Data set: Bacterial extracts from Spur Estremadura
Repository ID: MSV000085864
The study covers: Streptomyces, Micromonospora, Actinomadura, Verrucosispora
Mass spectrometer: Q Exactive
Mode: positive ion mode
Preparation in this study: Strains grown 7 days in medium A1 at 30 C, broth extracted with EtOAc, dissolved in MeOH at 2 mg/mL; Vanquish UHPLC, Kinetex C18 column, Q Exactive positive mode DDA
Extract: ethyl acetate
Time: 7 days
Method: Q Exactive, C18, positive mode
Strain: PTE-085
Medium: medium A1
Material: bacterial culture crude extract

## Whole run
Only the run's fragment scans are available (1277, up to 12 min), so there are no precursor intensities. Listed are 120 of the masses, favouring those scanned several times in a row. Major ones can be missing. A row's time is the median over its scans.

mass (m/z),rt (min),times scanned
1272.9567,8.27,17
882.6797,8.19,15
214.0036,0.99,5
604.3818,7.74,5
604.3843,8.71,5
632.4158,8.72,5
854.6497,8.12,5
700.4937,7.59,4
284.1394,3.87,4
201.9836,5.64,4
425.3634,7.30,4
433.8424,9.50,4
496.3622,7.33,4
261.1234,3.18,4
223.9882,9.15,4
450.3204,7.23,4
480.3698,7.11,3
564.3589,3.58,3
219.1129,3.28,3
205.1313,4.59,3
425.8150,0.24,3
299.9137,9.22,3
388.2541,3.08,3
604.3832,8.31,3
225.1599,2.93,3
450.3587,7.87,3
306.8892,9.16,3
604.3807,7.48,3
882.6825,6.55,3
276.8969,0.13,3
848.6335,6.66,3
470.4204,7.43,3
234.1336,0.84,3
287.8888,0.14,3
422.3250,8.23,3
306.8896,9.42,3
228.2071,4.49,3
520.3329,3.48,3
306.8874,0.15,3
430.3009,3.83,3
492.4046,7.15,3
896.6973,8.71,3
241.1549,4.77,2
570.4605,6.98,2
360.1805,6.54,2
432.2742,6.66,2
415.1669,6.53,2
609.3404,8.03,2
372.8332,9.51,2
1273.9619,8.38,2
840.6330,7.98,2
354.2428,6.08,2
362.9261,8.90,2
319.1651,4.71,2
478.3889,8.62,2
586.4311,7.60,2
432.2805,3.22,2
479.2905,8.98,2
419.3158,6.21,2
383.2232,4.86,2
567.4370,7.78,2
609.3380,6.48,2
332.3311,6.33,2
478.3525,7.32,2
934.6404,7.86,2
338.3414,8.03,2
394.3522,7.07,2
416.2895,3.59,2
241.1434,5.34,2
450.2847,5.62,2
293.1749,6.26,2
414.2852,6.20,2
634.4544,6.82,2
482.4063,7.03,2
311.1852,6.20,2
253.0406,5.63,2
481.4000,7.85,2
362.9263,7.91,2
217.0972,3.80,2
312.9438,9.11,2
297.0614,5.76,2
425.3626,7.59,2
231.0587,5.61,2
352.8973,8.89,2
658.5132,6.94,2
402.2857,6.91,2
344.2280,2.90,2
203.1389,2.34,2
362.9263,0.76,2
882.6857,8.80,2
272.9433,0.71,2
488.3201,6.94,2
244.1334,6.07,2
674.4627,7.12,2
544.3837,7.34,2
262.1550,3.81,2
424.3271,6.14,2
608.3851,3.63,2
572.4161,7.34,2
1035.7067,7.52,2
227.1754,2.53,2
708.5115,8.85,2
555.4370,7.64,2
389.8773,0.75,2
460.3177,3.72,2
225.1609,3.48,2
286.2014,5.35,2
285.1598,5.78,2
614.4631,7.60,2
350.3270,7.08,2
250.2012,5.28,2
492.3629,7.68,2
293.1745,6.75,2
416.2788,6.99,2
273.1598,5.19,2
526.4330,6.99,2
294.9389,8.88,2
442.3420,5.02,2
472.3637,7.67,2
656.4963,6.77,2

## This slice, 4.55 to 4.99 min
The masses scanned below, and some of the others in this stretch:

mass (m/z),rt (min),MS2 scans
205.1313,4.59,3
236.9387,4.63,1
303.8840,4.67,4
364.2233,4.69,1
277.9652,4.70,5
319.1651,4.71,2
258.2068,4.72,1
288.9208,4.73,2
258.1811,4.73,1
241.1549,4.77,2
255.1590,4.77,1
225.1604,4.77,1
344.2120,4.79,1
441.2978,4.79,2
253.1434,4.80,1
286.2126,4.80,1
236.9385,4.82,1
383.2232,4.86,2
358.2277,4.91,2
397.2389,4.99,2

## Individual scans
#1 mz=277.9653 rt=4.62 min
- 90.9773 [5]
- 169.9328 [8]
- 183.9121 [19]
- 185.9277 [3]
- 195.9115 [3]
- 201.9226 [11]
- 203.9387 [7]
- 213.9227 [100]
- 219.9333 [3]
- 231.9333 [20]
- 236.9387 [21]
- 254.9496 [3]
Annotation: Likely inorganic or metal-containing ion.

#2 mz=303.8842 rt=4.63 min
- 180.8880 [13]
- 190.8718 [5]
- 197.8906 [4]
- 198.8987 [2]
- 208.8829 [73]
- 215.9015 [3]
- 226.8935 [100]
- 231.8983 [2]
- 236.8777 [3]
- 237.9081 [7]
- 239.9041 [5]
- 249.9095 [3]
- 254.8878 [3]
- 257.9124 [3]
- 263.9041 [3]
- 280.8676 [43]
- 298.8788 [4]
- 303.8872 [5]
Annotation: Likely inorganic or metal-containing ion.

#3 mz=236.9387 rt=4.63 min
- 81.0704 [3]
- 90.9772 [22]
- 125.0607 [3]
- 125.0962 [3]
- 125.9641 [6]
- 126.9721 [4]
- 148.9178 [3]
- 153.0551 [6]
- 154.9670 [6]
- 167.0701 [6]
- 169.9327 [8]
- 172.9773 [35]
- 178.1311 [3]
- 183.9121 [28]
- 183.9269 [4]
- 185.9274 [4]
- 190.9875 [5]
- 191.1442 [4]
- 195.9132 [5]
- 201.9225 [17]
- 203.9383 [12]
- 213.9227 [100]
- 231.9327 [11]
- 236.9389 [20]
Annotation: Likely inorganic or metal-containing ion.

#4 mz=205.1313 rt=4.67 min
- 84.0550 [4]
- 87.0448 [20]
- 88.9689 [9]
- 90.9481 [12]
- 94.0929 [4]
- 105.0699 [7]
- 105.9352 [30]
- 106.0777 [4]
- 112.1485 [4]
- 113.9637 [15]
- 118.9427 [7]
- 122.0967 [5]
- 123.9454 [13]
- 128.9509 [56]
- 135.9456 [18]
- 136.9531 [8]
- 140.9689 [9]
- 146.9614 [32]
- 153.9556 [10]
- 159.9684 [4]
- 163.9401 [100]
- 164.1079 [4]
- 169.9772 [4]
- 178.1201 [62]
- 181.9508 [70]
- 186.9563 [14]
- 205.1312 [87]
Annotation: Likely inorganic or metal-containing ion. A better scan would help confirm this.

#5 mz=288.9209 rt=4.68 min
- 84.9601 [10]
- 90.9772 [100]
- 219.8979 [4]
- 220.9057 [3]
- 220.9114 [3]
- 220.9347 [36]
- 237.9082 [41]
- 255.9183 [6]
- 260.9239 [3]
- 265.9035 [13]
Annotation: Likely inorganic or metal-containing ion.

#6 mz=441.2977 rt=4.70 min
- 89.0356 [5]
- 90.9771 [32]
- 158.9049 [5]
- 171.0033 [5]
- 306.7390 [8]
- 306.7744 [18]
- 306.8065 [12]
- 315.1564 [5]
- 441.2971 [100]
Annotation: Best ion formula, uncertain: C26H42NaO4+. A better scan would help confirm this.

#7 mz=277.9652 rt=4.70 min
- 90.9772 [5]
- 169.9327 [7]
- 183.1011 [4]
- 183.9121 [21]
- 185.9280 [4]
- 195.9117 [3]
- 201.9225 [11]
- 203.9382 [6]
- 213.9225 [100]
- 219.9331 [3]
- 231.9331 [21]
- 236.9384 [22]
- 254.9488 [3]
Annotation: Likely inorganic or metal-containing ion.

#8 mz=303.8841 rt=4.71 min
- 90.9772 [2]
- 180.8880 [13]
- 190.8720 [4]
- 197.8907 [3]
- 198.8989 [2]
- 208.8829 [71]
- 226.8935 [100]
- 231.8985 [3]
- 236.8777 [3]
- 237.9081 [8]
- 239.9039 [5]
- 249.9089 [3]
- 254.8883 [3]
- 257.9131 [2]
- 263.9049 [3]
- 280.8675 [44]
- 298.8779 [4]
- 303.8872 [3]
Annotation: Likely inorganic or metal-containing ion.

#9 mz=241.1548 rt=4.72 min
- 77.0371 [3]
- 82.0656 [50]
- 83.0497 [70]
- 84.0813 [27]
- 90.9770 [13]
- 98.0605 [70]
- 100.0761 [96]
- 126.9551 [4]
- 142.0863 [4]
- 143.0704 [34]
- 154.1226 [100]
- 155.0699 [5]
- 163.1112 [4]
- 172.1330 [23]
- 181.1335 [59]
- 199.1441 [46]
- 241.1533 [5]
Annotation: Best ion formula, uncertain: C12H21N2O3+.
Assigned peaks:
  241.1533 precursor
  199.1441 C10H19N2O2+ (C2H2O lost)
  181.1335 C10H17N2O+ (C2H4O2 lost)
  172.1330 C9H18NO2+ (C3H3NO lost)
  155.0699 C8H11O3+ (C4H10N2 lost)
  154.1226 C9H16NO+ (C3H5NO2 lost)
  143.0704 C7H11O3+ (C5H10N2 lost)
  100.0761 C5H10NO+
  98.0605 C5H8NO+
  84.0813 C5H10N+
  83.0497 C5H7O+
  82.0656 C5H8N+

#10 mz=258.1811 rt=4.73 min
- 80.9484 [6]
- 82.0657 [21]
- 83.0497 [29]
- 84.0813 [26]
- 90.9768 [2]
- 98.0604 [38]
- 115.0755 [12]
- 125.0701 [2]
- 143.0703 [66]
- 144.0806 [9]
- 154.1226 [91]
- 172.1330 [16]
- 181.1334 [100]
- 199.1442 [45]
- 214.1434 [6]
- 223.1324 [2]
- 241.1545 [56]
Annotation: Likely formula C12H20N2O3 ([M+NH4]+, ion C12H24N3O3+).
Assigned peaks:
  241.1545 C12H21N2O3+ (NH3 lost)
  214.1434 C11H20NO3+ (CH4N2 lost)
  199.1442 C10H19N2O2+ (C2H5NO lost)
  181.1334 C10H17N2O+ (C2H7NO2 lost)
  172.1330 C9H18NO2+ (C3H6N2O lost)
  154.1226 C9H16NO+
  144.0806 C10H10N+
  143.0703 C7H11O3+
  115.0755 C6H11O2+
  98.0604 C5H8NO+
  84.0813 C5H10N+
  83.0497 C5H7O+
  82.0657 C5H8N+

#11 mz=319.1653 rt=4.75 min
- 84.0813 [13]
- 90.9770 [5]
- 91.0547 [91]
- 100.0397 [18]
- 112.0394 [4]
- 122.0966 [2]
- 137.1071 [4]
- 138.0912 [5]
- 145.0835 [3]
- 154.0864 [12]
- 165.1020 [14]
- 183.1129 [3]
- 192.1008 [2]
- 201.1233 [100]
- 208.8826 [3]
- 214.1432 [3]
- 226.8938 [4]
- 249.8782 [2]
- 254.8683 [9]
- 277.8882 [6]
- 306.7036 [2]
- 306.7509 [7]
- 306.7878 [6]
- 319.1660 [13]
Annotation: Tentatively Terragine B, O=C(Cc1ccccc1)N(O)CCCCCN1C(=O)CCC1=O (C17H22N2O4, [M+H]+).
Assigned peaks:
  319.1660 precursor
  201.1233 C9H17N2O3+
  165.1020 C9H13N2O+
  154.0864 C8H12NO2+
  138.0912 C8H12NO+
  137.1071 C8H13N2+
  112.0394 C5H6NO2+
  100.0397 C4H6NO2+
  91.0547 C7H7+
  84.0813 C5H10N+
Structure candidates for C17H22N2O4 [M+H]+, most likely first:
  Terragine B, O=C(Cc1ccccc1)N(O)CCCCCN1C(=O)CCC1=O, p=63%
  other, p=37%

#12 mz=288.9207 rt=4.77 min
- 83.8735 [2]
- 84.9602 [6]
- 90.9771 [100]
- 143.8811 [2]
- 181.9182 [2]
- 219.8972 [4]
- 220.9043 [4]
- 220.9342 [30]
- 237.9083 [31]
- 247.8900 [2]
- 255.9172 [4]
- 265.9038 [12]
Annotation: Likely inorganic or metal-containing ion.

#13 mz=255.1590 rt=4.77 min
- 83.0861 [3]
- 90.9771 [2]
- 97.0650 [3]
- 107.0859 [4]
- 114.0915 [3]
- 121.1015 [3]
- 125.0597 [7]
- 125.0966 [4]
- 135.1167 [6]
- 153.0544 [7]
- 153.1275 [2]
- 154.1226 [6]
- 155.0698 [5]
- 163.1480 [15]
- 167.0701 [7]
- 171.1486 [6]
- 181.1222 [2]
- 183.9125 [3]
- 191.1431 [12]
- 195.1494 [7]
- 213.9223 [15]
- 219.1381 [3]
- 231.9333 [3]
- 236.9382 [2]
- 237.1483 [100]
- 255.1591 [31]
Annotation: Likely formula C14H22O4 ([M+H]+, ion C14H23O4+).
Assigned peaks:
  255.1591 precursor
  237.1483 C14H21O3+ (H2O lost)
  191.1431 C13H19O+ (CH2O2 + H2O lost)
  167.0701 C9H11O3+ (C5H12O lost)
  163.1480 C12H19+ (C2H4O4 lost)
  155.0698 C8H11O3+
  153.0544 C8H9O3+
  135.1167 C10H15+
  125.0597 C7H9O2+

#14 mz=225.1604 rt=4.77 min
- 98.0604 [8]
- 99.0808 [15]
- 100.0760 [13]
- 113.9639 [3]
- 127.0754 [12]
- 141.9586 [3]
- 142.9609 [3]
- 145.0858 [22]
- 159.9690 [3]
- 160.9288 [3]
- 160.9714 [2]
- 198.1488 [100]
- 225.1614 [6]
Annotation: Mass differences fit HCN to 198.1488. Ranked ion formulas (unconfirmed): C12H21N2O2+, score 0.48. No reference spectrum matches.

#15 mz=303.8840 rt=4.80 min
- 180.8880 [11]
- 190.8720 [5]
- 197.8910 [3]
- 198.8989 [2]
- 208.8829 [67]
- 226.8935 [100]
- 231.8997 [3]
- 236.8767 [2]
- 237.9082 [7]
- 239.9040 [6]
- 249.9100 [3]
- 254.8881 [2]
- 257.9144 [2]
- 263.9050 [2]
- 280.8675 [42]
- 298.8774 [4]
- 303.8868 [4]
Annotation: Likely inorganic or metal-containing ion.

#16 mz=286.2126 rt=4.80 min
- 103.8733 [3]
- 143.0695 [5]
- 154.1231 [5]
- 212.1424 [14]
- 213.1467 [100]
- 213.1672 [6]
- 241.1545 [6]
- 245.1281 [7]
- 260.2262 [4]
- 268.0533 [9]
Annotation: Ranked ion formulas (unconfirmed): C14H28N3O3+, score 0.40. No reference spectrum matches.

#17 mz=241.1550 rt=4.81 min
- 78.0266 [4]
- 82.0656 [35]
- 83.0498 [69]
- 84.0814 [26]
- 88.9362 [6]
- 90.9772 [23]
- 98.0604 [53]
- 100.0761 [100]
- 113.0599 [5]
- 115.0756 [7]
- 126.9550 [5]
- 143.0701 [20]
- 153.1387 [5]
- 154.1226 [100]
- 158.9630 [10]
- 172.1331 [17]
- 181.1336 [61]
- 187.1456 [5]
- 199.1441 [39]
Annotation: Comes out with scan 10, and the two masses fit one molecule, C12H20N2O3, as [M+NH4]+ there and [M+H]+ here. So this ion is probably C12H21N2O3+.
Assigned peaks:
  199.1441 C10H19N2O2+ (C2H2O lost)
  181.1336 C10H17N2O+ (C2H4O2 lost)
  172.1331 C9H18NO2+ (C3H3NO lost)
  154.1226 C9H16NO+ (C3H5NO2 lost)
  153.1387 C9H17N2+ (C3H4O3 lost)
  143.0701 C7H11O3+ (C5H10N2 lost)
  115.0756 C6H11O2+
  113.0599 C6H9O2+
  100.0761 C5H10NO+
  98.0604 C5H8NO+
  84.0814 C5H10N+
  83.0498 C5H7O+
  82.0656 C5H8N+

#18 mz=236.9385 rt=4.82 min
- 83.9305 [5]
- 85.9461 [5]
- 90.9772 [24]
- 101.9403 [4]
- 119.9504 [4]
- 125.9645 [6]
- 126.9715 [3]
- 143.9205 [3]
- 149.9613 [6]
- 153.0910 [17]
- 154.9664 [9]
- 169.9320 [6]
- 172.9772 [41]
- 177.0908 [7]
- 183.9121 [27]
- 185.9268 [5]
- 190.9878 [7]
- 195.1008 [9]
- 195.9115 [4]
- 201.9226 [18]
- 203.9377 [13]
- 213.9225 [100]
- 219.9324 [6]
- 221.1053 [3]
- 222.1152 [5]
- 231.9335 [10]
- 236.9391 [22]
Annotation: Likely inorganic or metal-containing ion.

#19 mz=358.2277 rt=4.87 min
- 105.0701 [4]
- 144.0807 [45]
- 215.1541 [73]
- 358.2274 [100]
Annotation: Likely formula C24H27N3 ([M+H]+, ion C24H28N3+).
Assigned peaks:
  358.2274 precursor
  215.1541 C14H19N2+
  144.0807 C10H10N+
  105.0701 C8H9+
Structure candidates, most likely first:
  Nc1cccc(C23CCCC(C2)N(Cc2ccnc4ccccc24)CC3)c1 as [M+H]+, p=8%
  Cc1c(C)[n+](CCc2c[nH]c3ccccc23)c(C)n1CCc1ccccc1 as [M]+, p=7%
  other, p=85%

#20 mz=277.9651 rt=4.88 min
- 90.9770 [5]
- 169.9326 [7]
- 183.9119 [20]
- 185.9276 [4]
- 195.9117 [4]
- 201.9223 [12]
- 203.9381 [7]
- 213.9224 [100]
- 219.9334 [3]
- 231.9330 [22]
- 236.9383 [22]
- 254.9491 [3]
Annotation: Likely inorganic or metal-containing ion.

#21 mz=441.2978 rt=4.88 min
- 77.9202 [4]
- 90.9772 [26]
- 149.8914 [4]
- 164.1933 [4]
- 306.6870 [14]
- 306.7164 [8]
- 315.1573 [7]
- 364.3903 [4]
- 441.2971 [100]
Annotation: Best ion formula, uncertain: C26H42NaO4+. A better scan would help confirm this.

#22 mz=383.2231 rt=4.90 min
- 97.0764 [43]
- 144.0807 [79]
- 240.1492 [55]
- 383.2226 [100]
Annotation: Best ion formula, uncertain: C25H27N4+.
Assigned peaks:
  383.2226 precursor
  240.1492 C15H18N3+
  144.0807 C10H10N+
  97.0764 C5H9N2+

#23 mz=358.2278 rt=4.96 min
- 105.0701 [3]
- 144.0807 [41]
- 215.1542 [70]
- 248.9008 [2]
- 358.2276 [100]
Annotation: Likely formula C24H27N3 ([M+H]+, ion C24H28N3+).
Assigned peaks:
  358.2276 precursor
  215.1542 C14H19N2+
  144.0807 C10H10N+
  105.0701 C8H9+
Structure candidates, most likely first:
  Nc1cccc(C23CCCC(C2)N(Cc2ccnc4ccccc24)CC3)c1 as [M+H]+, p=8%
  Cc1c(C)[n+](CCc2c[nH]c3ccccc23)c(C)n1CCc1ccccc1 as [M]+, p=7%
  other, p=85%

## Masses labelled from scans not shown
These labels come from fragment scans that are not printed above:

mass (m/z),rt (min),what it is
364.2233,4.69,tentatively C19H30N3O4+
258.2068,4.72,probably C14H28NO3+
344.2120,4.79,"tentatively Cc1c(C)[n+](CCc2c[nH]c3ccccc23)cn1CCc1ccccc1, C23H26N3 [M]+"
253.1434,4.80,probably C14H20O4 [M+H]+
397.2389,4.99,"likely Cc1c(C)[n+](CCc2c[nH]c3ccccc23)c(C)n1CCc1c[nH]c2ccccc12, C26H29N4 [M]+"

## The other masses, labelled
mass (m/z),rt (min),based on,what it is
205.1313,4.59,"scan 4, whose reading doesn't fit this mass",unlabelled
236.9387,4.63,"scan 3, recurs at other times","probably an inorganic or metal-containing ion (perhaps background, or a peak's tail)"
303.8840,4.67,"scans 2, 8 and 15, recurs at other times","probably an inorganic or metal-containing ion (perhaps background, or a peak's tail)"
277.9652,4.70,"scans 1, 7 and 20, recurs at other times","probably an inorganic or metal-containing ion (perhaps background, or a peak's tail)"
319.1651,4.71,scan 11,"tentatively Terragine B, C17H22N2O4 [M+H]+"
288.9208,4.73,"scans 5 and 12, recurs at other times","probably an inorganic or metal-containing ion (perhaps background, or a peak's tail)"
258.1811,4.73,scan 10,probably C12H20N2O3 [M+NH4]+
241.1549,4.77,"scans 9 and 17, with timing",probably [M+H]+ of the molecule that gives 258.1811 (C12H20N2O3)
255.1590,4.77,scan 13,probably C14H22O4 [M+H]+
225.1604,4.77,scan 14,unlabelled
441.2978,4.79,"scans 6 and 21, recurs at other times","tentatively C26H42NaO4+ (perhaps background, or a peak's tail)"
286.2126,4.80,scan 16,unlabelled
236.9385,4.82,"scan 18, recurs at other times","probably an inorganic or metal-containing ion (perhaps background, or a peak's tail)"
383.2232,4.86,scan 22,tentatively C25H27N4+
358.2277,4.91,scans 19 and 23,probably C24H27N3 [M+H]+

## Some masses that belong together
- At 4.73 min, 2 masses probably come from one molecule, C12H20N2O3: 258.1811 [M+NH4]+ and 241.1549 [M+H]+.